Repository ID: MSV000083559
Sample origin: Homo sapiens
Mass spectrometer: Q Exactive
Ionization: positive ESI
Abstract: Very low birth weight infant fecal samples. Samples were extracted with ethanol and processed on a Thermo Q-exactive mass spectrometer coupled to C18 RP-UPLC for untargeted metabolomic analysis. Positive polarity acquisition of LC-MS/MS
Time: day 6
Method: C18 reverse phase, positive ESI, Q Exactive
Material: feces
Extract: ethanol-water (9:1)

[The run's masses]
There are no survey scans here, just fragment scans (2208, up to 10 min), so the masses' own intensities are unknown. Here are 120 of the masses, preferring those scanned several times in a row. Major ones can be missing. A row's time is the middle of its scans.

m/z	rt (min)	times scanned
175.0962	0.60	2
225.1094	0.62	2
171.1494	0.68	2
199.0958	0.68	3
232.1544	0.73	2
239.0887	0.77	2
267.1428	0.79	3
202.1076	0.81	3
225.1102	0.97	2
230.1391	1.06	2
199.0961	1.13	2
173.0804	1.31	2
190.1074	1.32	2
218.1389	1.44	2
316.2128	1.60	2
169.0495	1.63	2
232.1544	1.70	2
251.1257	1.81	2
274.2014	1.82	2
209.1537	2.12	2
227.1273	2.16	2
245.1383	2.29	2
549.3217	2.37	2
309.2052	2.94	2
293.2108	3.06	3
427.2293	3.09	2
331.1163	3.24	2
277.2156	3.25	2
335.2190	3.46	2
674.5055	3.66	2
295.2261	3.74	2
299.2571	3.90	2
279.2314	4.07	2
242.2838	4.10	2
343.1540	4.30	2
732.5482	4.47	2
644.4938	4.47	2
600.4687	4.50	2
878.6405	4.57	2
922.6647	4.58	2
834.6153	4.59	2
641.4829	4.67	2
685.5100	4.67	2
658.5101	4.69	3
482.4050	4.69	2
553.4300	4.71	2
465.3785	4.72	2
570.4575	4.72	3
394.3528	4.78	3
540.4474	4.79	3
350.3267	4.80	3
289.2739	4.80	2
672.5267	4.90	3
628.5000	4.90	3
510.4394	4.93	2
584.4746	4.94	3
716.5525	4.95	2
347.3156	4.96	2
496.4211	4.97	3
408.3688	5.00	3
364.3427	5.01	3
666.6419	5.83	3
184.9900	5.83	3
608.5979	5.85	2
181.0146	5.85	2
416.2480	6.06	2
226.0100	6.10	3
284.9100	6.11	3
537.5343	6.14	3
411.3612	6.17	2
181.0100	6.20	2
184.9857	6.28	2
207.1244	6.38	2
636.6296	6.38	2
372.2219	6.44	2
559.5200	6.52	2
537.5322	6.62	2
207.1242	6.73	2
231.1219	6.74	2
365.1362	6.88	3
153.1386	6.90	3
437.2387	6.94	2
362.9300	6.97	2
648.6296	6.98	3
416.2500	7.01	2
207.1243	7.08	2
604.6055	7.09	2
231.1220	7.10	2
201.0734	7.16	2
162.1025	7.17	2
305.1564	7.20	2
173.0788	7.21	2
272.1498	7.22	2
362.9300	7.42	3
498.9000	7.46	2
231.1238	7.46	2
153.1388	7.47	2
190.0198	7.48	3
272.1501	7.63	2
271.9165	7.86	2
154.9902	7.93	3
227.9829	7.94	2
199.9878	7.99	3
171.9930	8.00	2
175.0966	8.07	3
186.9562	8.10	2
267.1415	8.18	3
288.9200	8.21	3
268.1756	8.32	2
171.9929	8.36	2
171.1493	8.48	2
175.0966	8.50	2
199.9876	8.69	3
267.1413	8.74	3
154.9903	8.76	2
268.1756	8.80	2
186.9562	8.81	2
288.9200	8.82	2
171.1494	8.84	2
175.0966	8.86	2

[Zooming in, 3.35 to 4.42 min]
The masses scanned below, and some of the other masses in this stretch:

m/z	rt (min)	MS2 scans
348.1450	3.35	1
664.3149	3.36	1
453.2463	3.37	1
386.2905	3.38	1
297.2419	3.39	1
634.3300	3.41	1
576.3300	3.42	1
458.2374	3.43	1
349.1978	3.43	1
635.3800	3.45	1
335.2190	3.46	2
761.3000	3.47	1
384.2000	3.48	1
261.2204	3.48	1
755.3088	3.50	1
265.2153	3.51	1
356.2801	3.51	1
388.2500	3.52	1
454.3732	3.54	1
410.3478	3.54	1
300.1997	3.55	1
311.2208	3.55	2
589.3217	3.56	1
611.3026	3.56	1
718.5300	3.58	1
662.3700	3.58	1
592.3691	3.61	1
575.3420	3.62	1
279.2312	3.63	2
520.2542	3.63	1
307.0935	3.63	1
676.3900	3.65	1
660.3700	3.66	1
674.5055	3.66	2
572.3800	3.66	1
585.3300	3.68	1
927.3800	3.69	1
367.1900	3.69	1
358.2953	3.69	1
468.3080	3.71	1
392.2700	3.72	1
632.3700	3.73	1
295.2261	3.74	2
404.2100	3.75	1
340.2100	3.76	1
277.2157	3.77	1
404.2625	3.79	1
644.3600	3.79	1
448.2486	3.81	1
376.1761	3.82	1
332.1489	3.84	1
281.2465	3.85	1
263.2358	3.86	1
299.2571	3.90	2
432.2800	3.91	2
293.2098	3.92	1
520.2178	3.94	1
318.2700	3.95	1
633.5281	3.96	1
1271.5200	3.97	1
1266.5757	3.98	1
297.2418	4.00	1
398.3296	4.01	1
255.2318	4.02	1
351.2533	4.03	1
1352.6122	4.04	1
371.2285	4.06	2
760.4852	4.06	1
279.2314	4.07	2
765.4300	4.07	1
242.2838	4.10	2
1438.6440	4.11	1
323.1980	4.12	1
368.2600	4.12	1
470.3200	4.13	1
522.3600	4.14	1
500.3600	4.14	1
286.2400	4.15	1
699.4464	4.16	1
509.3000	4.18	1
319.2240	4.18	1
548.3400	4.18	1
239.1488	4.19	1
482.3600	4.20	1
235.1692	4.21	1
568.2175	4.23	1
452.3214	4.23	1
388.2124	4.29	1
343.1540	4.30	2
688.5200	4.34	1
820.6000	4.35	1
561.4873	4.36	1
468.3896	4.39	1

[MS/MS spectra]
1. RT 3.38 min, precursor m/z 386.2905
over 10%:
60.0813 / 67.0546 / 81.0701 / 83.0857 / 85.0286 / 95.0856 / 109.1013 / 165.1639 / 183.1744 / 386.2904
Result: C21H40NO5+; most likely C21H39NO5 as [M+H]+. No structure assigned.
Fragment ions:
  386.2904 precursor
  183.1744 C12H23O+
  165.1639 C12H21+
  109.1013 C8H13+
  95.0856 C7H11+
  85.0286 C4H5O2+
  83.0857 C6H11+
  81.0701 C6H9+
  67.0546 C5H7+
  60.0813 C3H10N+

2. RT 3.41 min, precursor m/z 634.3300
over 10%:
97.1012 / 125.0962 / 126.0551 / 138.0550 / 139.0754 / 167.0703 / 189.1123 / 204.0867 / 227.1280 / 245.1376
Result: Formula candidates: C26H52NO16+, score 0.26. By mass alone: 97.1012 C7H13+.

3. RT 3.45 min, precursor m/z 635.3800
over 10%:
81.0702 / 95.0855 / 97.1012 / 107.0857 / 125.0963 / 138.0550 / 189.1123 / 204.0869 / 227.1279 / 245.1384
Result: By mass alone: 107.0857 C8H11+, 97.1012 C7H13+, 95.0855 C7H11+, 81.0702 C6H9+.

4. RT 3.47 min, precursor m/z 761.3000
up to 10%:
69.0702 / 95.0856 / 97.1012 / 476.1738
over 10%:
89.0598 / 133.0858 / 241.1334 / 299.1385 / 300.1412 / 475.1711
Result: Tentatively Bilirubin glucuronide, C=CC1=C(C)C(=Cc2[nH]c(Cc3[nH]c(C=C4NC(=O)C(C)=C4C=C)c(C)c3CCC(=O)O)c(CCC(=O)OC3OC(C(=O)O)C(O)C(O)C3O)c2C)NC1=O or a related isomer (C39H44N4O12, [M+H]+). Class: Tetrapyrroles and derivatives.
Fragment ions:
  475.1711 C23H27N2O9+
  299.1385 C17H19N2O3+
  241.1334 C15H17N2O+
  97.1012 C7H13+
  95.0856 C7H11+
  89.0598 C4H9O2+
  69.0702 C5H9+
Structure candidates for C39H44N4O12 [M+H]+, most likely first:
  22% Bilirubin glucuronide, C=CC1=C(C)C(=Cc2[nH]c(Cc3[nH]c(C=C4NC(=O)C(C)=C4C=C)c(C)c3CCC(=O)O)c(CCC(=O)OC3OC(C(=O)O)C(O)C(O)C3O)c2C)NC1=O
  21% mono(glucosyluronic acid)bilirubin, C=CC1=C(C)C(=Cc2[nH]c(Cc3[nH]c(C=C4NC(=O)C(C)=C4C=C)c(C)c3CCC(=O)OC3OC(C(=O)O)C(O)C(O)C3O)c(CCC(=O)O)c2C)NC1=O
  3% C=CC1=C(C)C(=Cc2[nH]c(Cc3[nH]c(C=C4NC(=O)C(C)=C4C=C)c(C)c3CCC(=O)O)c(CCC(=O)OC3C(O)C(O)OC(C(=O)O)C3O)c2C)NC1=O
  3% C=CC1=C(C)C(=Cc2[nH]c(Cc3[nH]c(C=C4NC(=O)C(C)=C4C=C)c(C)c3CCC(=O)O)c(CCC(=O)OC3C(O)OC(C(=O)O)C(O)C3O)c2C)NC1=O
  51% none of these

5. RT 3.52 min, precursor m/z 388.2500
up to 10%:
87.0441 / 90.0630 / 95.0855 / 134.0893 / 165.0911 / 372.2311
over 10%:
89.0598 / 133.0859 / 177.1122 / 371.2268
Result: Formula candidates: C20H38NO4S+, score 0.45. By mass alone: 89.0598 C4H9O2+. Commonly read as 89.0598 (polyethylene glycol unit), though other structures fit.

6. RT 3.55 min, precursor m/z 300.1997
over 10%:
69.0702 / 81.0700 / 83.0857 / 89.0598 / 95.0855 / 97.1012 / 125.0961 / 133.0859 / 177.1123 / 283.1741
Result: Ion formula probably C12H30NO7+. This ion alone may not settle the call.
Fragment ions:
  283.1741 C12H27O7+ (NH3 lost)
  125.0961 C8H13O+
  97.1012 C7H13+
  95.0855 C7H11+
  89.0598 C4H9O2+
  83.0857 C6H11+
  81.0700 C6H9+
  69.0702 C5H9+

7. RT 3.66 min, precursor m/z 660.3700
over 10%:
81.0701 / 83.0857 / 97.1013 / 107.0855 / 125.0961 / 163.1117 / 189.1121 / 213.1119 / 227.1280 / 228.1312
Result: Formula candidates: C43H50NO5+, score 0.13. By mass alone: 107.0855 C8H11+, 97.1013 C7H13+, 83.0857 C6H11+, 81.0701 C6H9+.

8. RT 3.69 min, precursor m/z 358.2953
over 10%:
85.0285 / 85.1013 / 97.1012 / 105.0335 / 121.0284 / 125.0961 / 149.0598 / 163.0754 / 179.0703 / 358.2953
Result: [M+H]+ of CAR 13:0, C20H39NO4 (rule-based lipid annotation). Branching and the place of the chain on the backbone are not determined.
Fragment ions:
  358.2953 precursor
  163.0754 C10H11O2+
  149.0598 C9H9O2+
  125.0961 C8H13O+
  121.0284 C7H5O2+
  105.0335 C7H5O+
  97.1012 C7H13+
  85.1013 C6H13+
  85.0285 C4H5O2+

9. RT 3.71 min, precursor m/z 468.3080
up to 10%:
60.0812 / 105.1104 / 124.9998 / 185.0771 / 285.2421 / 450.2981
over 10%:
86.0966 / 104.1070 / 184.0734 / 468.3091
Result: lysophosphatidylcholine; LPC 14:0; C22H46NO7P; [M+H]+.
Fragment ions:
  468.3091 precursor
  450.2981 C22H45NO6P+ (H2O lost)
  184.0734 C5H15NO4P+
  124.9998 C2H6O4P+
  104.1070 C5H14NO+
  86.0966 C5H12N+
  60.0812 C3H10N+

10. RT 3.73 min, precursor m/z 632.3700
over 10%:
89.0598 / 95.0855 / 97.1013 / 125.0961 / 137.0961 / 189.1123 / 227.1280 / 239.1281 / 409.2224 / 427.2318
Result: Ion formula probably C31H54NO12+.
Fragment ions:
  427.2318 C22H35O8+
  409.2224 C22H33O7+
  239.1281 C13H19O4+
  227.1280 C12H19O4+
  189.1123 C9H17O4+
  137.0961 C9H13O+
  125.0961 C8H13O+
  97.1013 C7H13+
  95.0855 C7H11+
  89.0598 C4H9O2+

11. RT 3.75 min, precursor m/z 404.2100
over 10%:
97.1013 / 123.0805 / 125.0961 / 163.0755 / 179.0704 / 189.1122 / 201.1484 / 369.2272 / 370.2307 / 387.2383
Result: Ion formula probably C22H30NO6+. A better scan would help confirm this.
Fragment ions:
  201.1484 C11H21O3+
  189.1122 C9H17O4+
  179.0704 C10H11O3+
  163.0755 C10H11O2+
  125.0961 C8H13O+
  123.0805 C8H11O+
  97.1013 C7H13+

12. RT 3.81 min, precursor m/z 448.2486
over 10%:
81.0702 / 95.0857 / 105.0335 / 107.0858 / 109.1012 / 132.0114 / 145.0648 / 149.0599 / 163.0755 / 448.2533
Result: By mass alone: 109.1012 C8H13+, 107.0858 C8H11+, 95.0857 C7H11+, 81.0702 C6H9+.

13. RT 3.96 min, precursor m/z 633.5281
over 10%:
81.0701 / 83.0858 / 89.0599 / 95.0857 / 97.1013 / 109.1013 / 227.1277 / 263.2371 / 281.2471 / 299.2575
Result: The ion is C36H73O8+. Class: Fatty Acyls.
Fragment ions:
  299.2575 C18H35O3+
  281.2471 C18H33O2+
  263.2371 C18H31O+
  227.1277 C12H19O4+
  109.1013 C8H13+
  97.1013 C7H13+
  95.0857 C7H11+
  83.0858 C6H11+
  81.0701 C6H9+

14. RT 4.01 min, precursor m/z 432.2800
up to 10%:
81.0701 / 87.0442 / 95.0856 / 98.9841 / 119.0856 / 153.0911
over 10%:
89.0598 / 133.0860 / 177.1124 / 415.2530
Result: Likely Nonaethylene glycol, OCCOCCOCCOCCOCCOCCOCCOCCOCCO (C18H38O10, [M+NH4]+). Class: Organooxygen compounds.
Fragment ions:
  415.2530 C18H39O10+ (NH3 lost)
  177.1124 C8H17O4+
  153.0911 C9H13O2+
  119.0856 C9H11+
  95.0856 C7H11+
  89.0598 C4H9O2+
  87.0442 C4H7O2+
  81.0701 C6H9+
Structure candidates for C18H38O10 [M+NH4]+, most likely first:
  83% Nonaethylene glycol, OCCOCCOCCOCCOCCOCCOCCOCCOCCO
  17% none of these

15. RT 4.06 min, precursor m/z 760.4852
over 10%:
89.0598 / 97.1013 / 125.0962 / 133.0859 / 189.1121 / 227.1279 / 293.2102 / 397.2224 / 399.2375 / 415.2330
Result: C39H70NO13+; most likely C39H66O13 as [M+NH4]+. No structure assigned.
Fragment ions:
  415.2330 C21H35O8+
  399.2375 C21H35O7+
  397.2224 C21H33O7+
  293.2102 C18H29O3+
  227.1279 C12H19O4+
  189.1121 C9H17O4+
  125.0962 C8H13O+
  97.1013 C7H13+
  89.0598 C4H9O2+

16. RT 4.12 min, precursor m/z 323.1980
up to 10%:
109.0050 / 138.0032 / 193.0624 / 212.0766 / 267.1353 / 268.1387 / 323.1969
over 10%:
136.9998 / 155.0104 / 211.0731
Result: Likely butyl 3-dibutoxyphosphorylpropanoate, CCCCOC(=O)CCP(=O)(OCCCC)OCCCC (C15H31O5P, [M+H]+). Class: Organic phosphonic acids and derivatives.
Fragment ions:
  323.1969 precursor
  267.1353 C11H24O5P+ (C4H8 lost)
  211.0731 C7H16O5P+
  193.0624 C7H14O4P+
  155.0104 C3H8O5P+
  136.9998 C3H6O4P+
Structure candidates for C15H31O5P [M+H]+, most likely first:
  73% butyl 3-dibutoxyphosphorylpropanoate, CCCCOC(=O)CCP(=O)(OCCCC)OCCCC
  27% none of these

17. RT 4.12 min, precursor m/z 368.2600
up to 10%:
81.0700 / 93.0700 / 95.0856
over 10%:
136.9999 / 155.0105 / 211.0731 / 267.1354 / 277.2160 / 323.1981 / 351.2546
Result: By mass alone: 95.0856 C7H11+, 93.0700 C7H9+, 81.0700 C6H9+.

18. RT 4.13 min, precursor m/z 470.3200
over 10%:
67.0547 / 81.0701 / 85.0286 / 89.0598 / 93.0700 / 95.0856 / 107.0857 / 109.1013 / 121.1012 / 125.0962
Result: By mass alone: 121.1012 C9H13+, 109.1013 C8H13+, 107.0857 C8H11+, 95.0856 C7H11+, 93.0700 C7H9+, 89.0598 C4H9O2+, 85.0286 C4H5O2+, 81.0701 C6H9+, 67.0547 C5H7+. Commonly read as 89.0598 (polyethylene glycol unit), though other structures fit.

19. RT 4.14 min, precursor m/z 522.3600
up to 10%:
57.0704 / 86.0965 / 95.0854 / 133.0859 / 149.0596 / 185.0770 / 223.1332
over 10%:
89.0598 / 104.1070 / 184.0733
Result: Formula candidates: C33H48NO4+, score 0.12. By mass alone: 104.1070 C5H14NO+, 89.0598 C4H9O2+, 86.0965 C5H12N+, 57.0704 C4H9+. Commonly read as 104.1070 (choline), though other structures fit.

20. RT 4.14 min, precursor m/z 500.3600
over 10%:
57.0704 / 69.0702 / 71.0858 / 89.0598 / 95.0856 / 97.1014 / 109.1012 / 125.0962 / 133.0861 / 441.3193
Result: Ion formula probably C27H50NO7+. The call may need more than this one scan.
Fragment ions:
  441.3193 C25H45O6+ (C2H5NO lost)
  125.0962 C8H13O+
  109.1012 C8H13+
  97.1014 C7H13+
  95.0856 C7H11+
  71.0858 C5H11+
  69.0702 C5H9+
  57.0704 C4H9+
Structure candidates for C27H46O7 [M+NH4]+, most likely first:
  7% CC(CCC(=O)OCC(O)CO)C1CCC2C3C(O)CC4CC(O)CCC4(C)C3CC(O)C12C (in silico)
  4% CC(CCC(=O)OC(CO)CO)C1CCC2C3C(O)CC4CC(O)CCC4(C)C3CC(O)C12C (in silico)
  89% none of these

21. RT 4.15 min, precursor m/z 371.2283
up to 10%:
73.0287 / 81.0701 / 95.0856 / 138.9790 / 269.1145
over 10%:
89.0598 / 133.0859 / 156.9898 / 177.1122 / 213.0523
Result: Tentatively Octaethylene glycol, OCCOCCOCCOCCOCCOCCOCCOCCO (C16H34O9, [M+H]+).
Fragment ions:
  177.1122 C8H17O4+
  95.0856 C7H11+
  89.0598 C4H9O2+
  81.0701 C6H9+
  73.0287 C3H5O2+
Structure candidates for C16H34O9 [M+H]+, most likely first:
  62% Octaethylene glycol, OCCOCCOCCOCCOCCOCCOCCOCCO
  38% none of these

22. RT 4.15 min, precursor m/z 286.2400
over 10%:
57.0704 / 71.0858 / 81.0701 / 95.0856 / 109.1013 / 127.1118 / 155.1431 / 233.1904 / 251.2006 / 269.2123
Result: Ion formula probably C16H32NO3+.
Fragment ions:
  269.2123 C16H29O3+ (NH3 lost)
  251.2006 C16H27O2+ (H2O + NH3 lost)
  233.1904 C16H25O+ (2 H2O + NH3 lost)
  155.1431 C10H19O+
  127.1118 C8H15O+
  109.1013 C8H13+
  95.0856 C7H11+
  81.0701 C6H9+
  71.0858 C5H11+
  57.0704 C4H9+

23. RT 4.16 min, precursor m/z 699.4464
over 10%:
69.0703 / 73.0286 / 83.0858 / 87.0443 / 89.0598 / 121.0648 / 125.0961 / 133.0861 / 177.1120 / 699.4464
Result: Formula candidates: C41H63O9+, score 0.19. By mass alone: 89.0598 C4H9O2+, 87.0443 C4H7O2+, 83.0858 C6H11+, 73.0286 C3H5O2+, 69.0703 C5H9+. Commonly read as 89.0598 (polyethylene glycol unit), though other structures fit.

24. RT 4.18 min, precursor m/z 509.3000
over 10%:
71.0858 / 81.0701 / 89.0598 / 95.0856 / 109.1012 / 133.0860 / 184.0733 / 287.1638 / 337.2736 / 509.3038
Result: By mass alone: 109.1012 C8H13+, 95.0856 C7H11+, 89.0598 C4H9O2+, 81.0701 C6H9+, 71.0858 C5H11+. Commonly read as 89.0598 (polyethylene glycol unit), though other structures fit.

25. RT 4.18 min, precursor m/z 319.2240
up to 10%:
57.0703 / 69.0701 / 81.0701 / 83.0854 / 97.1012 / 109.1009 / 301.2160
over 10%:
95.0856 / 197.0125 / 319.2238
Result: Ion formula probably C18H32NaO3+.
Fragment ions:
  319.2238 precursor
  301.2160 C18H30NaO2+ (H2O lost)
  109.1009 C8H13+
  97.1012 C7H13+
  95.0856 C7H11+
  83.0854 C6H11+
  81.0701 C6H9+
  69.0701 C5H9+
  57.0703 C4H9+

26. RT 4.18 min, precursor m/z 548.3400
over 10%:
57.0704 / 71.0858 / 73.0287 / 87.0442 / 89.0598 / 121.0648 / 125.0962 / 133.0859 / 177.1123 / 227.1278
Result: Ion formula probably C27H50NO10+.
Fragment ions:
  227.1278 C12H19O4+
  177.1123 C8H17O4+
  125.0962 C8H13O+
  121.0648 C8H9O+
  89.0598 C4H9O2+
  87.0442 C4H7O2+
  73.0287 C3H5O2+
  71.0858 C5H11+
  57.0704 C4H9+

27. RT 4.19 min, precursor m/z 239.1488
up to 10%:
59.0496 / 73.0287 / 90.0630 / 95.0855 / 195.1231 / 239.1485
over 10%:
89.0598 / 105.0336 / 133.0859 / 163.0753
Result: [M+H]+ of C10H22O6; probably pentaethylene glycol, OCCOCCOCCOCCOCCO or a near isomer. Class: Organooxygen compounds.
Fragment ions:
  239.1485 precursor
  195.1231 C8H19O5+ (C2H4O lost)
  105.0336 C7H5O+
  95.0855 C7H11+
  89.0598 C4H9O2+
  73.0287 C3H5O2+
  59.0496 C3H7O+
Structure candidates for C10H22O6 [M+H]+, most likely first:
  45% pentaethylene glycol, OCCOCCOCCOCCOCCO
  55% none of these

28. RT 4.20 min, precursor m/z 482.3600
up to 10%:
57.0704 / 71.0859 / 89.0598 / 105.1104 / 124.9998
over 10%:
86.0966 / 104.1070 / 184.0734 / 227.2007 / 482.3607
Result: C24H53NO6P+; most likely C24H52NO6P as [M+H]+. No structure assigned. Class: Glycerophospholipids.
Fragment ions:
  482.3607 precursor
  227.2007 C14H27O2+
  184.0734 C5H15NO4P+
  124.9998 C2H6O4P+
  104.1070 C5H14NO+
  86.0966 C5H12N+
  57.0704 C4H9+

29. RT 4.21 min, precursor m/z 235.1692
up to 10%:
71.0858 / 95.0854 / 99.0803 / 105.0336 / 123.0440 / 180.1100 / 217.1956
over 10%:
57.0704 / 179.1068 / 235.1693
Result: Likely 3,5-Ditert-butyl-4-hydroxybenzaldehyde, CC(C)(C)c1cc(C=O)cc(C(C)(C)C)c1O (C15H22O2, [M+H]+).
Fragment ions:
  235.1693 precursor
  179.1068 C11H15O2+ (C4H8 lost)
  123.0440 C7H7O2+
  105.0336 C7H5O+ benzoyl
  99.0803 C6H11O+
  95.0854 C7H11+
  71.0858 C5H11+
  57.0704 C4H9+
Structure candidates for C15H22O2 [M+H]+, most likely first:
  80% 3,5-Ditert-butyl-4-hydroxybenzaldehyde, CC(C)(C)c1cc(C=O)cc(C(C)(C)C)c1O
  6% 3,5-Di-tert-butylsalicylaldehyde, CC(C)(C)c1cc(C=O)c(O)c(C(C)(C)C)c1
  14% none of these

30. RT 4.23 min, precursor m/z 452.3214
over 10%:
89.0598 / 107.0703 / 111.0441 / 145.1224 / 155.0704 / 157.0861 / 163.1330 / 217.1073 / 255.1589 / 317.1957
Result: Likely Bis[2-(2-butoxyethoxy)ethyl] hexandioate, CCCCOCCOCCOC(=O)CCCCC(=O)OCCOCCOCCCC (C22H42O8, [M+NH4]+).
Fragment ions:
  217.1073 C10H17O5+
  163.1330 C8H19O3+
  157.0861 C8H13O3+
  155.0704 C8H11O3+
  145.1224 C8H17O2+
  111.0441 C6H7O2+
  107.0703 C4H11O3+
  89.0598 C4H9O2+
Structure candidates for C22H42O8 [M+NH4]+, most likely first:
  71% Bis[2-(2-butoxyethoxy)ethyl] hexandioate, CCCCOCCOCCOC(=O)CCCCC(=O)OCCOCCOCCCC
  3% bis[2-(2-butoxyethoxy)ethyl] 2-propylpropanedioate, CCCCOCCOCCOC(=O)C(CCC)C(=O)OCCOCCOCCCC
  26% none of these

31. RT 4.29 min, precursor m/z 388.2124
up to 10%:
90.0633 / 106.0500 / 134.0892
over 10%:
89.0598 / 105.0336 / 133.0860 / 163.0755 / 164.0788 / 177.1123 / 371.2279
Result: Ion formula probably C22H30NO5+.
Fragment ions:
  163.0755 C10H11O2+
  105.0336 C7H5O+

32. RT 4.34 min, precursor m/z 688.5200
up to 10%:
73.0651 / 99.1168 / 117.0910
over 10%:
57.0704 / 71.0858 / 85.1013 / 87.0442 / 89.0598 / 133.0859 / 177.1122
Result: Tentatively CCCCCCCCCCCCOCCOCCOCCOCCOCCOCCOCCOCCOCCOCCOCCO or a related isomer (C34H70O12, [M+NH4]+). Class: Organooxygen compounds.
Fragment ions:
  177.1122 C8H17O4+
  117.0910 C6H13O2+
  99.1168 C7H15+
  89.0598 C4H9O2+
  87.0442 C4H7O2+
  85.1013 C6H13+
  73.0651 C4H9O+
  71.0858 C5H11+
  57.0704 C4H9+

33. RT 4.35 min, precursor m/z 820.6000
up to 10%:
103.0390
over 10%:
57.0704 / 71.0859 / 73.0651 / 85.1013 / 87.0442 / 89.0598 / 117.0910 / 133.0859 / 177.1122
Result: C40H86NO15+; most likely C40H82O15 as [M+NH4]+. No structure assigned.
Fragment ions:
  177.1122 C8H17O4+
  117.0910 C6H13O2+
  103.0390 C4H7O3+
  89.0598 C4H9O2+
  87.0442 C4H7O2+
  85.1013 C6H13+
  73.0651 C4H9O+
  71.0859 C5H11+
  57.0704 C4H9+
Structure candidates for C40H82O15 [M+NH4]+, most likely first:
  42% CCCCCCCCCCCCOCCOCCOCCOCCOCCOCCOCCOCCOCCOCCOCCOCCOCCOCCO
  58% none of these

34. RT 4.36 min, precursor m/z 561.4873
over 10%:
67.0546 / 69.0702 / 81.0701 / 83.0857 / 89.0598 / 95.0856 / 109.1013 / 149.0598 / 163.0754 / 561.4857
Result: Ion formula probably C36H65O4+.
Fragment ions:
  561.4857 precursor
  163.0754 C10H11O2+
  149.0598 C9H9O2+
  109.1013 C8H13+
  95.0856 C7H11+
  83.0857 C6H11+
  81.0701 C6H9+
  69.0702 C5H9+
  67.0546 C5H7+

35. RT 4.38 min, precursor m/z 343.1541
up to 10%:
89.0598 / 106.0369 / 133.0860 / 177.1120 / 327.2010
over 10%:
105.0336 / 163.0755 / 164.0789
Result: Tentatively Di(propylene glycol) dibenzoate, CC(COCC(C)OC(=O)c1ccccc1)OC(=O)c1ccccc1 (C20H22O5, [M+H]+). Class: Benzene and substituted derivatives.
Fragment ions:
  163.0755 C10H11O2+
  105.0336 C7H5O+
Structure candidates for C20H22O5 [M+H]+, most likely first:
  61% Di(propylene glycol) dibenzoate, CC(COCC(C)OC(=O)c1ccccc1)OC(=O)c1ccccc1
  11% 2-(2-benzoyloxypropoxy)propyl benzoate, CC(COC(=O)c1ccccc1)OCC(C)OC(=O)c1ccccc1
  10% 3-(3-benzoyloxypropoxy)propyl benzoate, O=C(OCCCOCCCOC(=O)c1ccccc1)c1ccccc1
  9% 2-(1-benzoyloxypropan-2-yloxy)propyl benzoate, CC(COC(=O)c1ccccc1)OC(C)COC(=O)c1ccccc1
  9% none of these

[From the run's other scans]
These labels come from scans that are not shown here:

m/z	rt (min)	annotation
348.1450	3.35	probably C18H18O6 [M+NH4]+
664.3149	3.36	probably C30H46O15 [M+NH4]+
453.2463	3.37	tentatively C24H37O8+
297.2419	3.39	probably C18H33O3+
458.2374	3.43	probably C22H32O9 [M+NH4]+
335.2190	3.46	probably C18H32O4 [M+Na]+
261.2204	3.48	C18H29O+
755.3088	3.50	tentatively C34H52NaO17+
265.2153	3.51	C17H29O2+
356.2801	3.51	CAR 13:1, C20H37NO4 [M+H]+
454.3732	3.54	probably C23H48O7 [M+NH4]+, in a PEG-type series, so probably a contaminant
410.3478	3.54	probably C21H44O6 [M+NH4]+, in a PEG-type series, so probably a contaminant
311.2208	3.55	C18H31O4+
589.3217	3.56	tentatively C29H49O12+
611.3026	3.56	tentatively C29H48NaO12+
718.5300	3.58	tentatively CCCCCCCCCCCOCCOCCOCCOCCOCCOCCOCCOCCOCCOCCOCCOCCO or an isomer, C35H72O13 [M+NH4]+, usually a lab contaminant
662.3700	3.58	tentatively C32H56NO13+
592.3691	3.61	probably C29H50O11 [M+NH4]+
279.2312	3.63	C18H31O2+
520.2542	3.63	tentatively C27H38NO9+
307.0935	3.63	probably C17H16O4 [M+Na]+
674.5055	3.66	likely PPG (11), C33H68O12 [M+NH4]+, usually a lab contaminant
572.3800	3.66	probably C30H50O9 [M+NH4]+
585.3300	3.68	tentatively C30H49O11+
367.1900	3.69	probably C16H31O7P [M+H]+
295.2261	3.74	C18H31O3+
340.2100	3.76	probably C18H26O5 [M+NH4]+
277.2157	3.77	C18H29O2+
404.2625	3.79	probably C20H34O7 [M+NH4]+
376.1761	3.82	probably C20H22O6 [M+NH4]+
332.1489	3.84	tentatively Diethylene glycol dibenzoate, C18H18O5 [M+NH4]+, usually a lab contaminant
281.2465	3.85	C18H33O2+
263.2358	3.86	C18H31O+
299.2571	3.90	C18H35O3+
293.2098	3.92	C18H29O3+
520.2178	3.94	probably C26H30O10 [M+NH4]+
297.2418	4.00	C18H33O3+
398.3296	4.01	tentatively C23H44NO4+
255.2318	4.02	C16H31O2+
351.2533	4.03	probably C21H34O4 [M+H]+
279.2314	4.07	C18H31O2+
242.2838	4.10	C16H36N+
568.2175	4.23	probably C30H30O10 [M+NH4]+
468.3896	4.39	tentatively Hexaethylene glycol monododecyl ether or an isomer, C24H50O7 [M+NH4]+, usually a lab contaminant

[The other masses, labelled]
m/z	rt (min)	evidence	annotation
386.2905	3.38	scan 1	probably C21H39NO5 [M+H]+
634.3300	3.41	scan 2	no label
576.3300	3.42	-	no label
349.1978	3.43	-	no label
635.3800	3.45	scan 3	no label
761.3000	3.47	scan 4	tentatively Bilirubin glucuronide or an isomer, C39H44N4O12 [M+H]+
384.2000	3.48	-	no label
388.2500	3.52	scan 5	no label
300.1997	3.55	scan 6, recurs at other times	tentatively C12H30NO7+ (perhaps background, or a peak's tail)
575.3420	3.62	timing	probably [M+H]+ of the molecule that gives 592.3691 (C29H50O11)
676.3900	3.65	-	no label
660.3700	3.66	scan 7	no label
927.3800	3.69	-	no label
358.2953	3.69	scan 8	CAR 13:0, C20H39NO4 [M+H]+
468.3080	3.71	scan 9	LPC 14:0, C22H46NO7P [M+H]+
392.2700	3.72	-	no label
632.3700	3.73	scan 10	tentatively C31H54NO12+
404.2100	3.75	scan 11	tentatively C22H30NO6+
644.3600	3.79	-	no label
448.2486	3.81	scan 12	no label
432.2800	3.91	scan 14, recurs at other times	likely Nonaethylene glycol, C18H38O10 [M+NH4]+, usually a lab contaminant (perhaps background, or a peak's tail)
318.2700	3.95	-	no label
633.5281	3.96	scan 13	C36H73O8+
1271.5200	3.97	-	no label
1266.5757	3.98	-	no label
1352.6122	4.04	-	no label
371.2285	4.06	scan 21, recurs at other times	tentatively Octaethylene glycol, C16H34O9 [M+H]+, usually a lab contaminant (perhaps background, or a peak's tail)
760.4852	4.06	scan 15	probably C39H66O13 [M+NH4]+
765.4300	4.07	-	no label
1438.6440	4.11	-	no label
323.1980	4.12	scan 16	likely butyl 3-dibutoxyphosphorylpropanoate, C15H31O5P [M+H]+, usually a lab contaminant
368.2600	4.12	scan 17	no label
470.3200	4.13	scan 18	no label
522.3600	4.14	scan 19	no label
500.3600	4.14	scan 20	tentatively C27H50NO7+
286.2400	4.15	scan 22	tentatively C16H32NO3+
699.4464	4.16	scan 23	no label
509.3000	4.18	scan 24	no label
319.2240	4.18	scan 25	tentatively C18H32NaO3+
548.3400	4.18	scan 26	tentatively C27H50NO10+
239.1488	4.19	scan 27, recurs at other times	likely pentaethylene glycol or an isomer, C10H22O6 [M+H]+, usually a lab contaminant (perhaps background, or a peak's tail)
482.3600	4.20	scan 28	probably C24H52NO6P [M+H]+
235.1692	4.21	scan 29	likely 3,5-Ditert-butyl-4-hydroxybenzaldehyde, C15H22O2 [M+H]+, usually a lab contaminant
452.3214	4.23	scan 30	likely Bis[2-(2-butoxyethoxy)ethyl] hexandioate, C22H42O8 [M+NH4]+, usually a lab contaminant
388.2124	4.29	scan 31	tentatively C22H30NO5+
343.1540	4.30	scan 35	tentatively Di(propylene glycol) dibenzoate, C20H22O5 [M+H]+, usually a lab contaminant
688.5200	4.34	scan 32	tentatively CCCCCCCCCCCCOCCOCCOCCOCCOCCOCCOCCOCCOCCOCCOCCO or an isomer, C34H70O12 [M+NH4]+, usually a lab contaminant
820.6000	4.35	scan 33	probably C40H82O15 [M+NH4]+, in a PEG-type series, so probably a contaminant
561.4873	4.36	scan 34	tentatively C36H65O4+

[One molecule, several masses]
- At 3.61 min, 2 masses probably come from one molecule, C29H50O11: 592.3691 [M+NH4]+ and 575.3420 [M+H]+.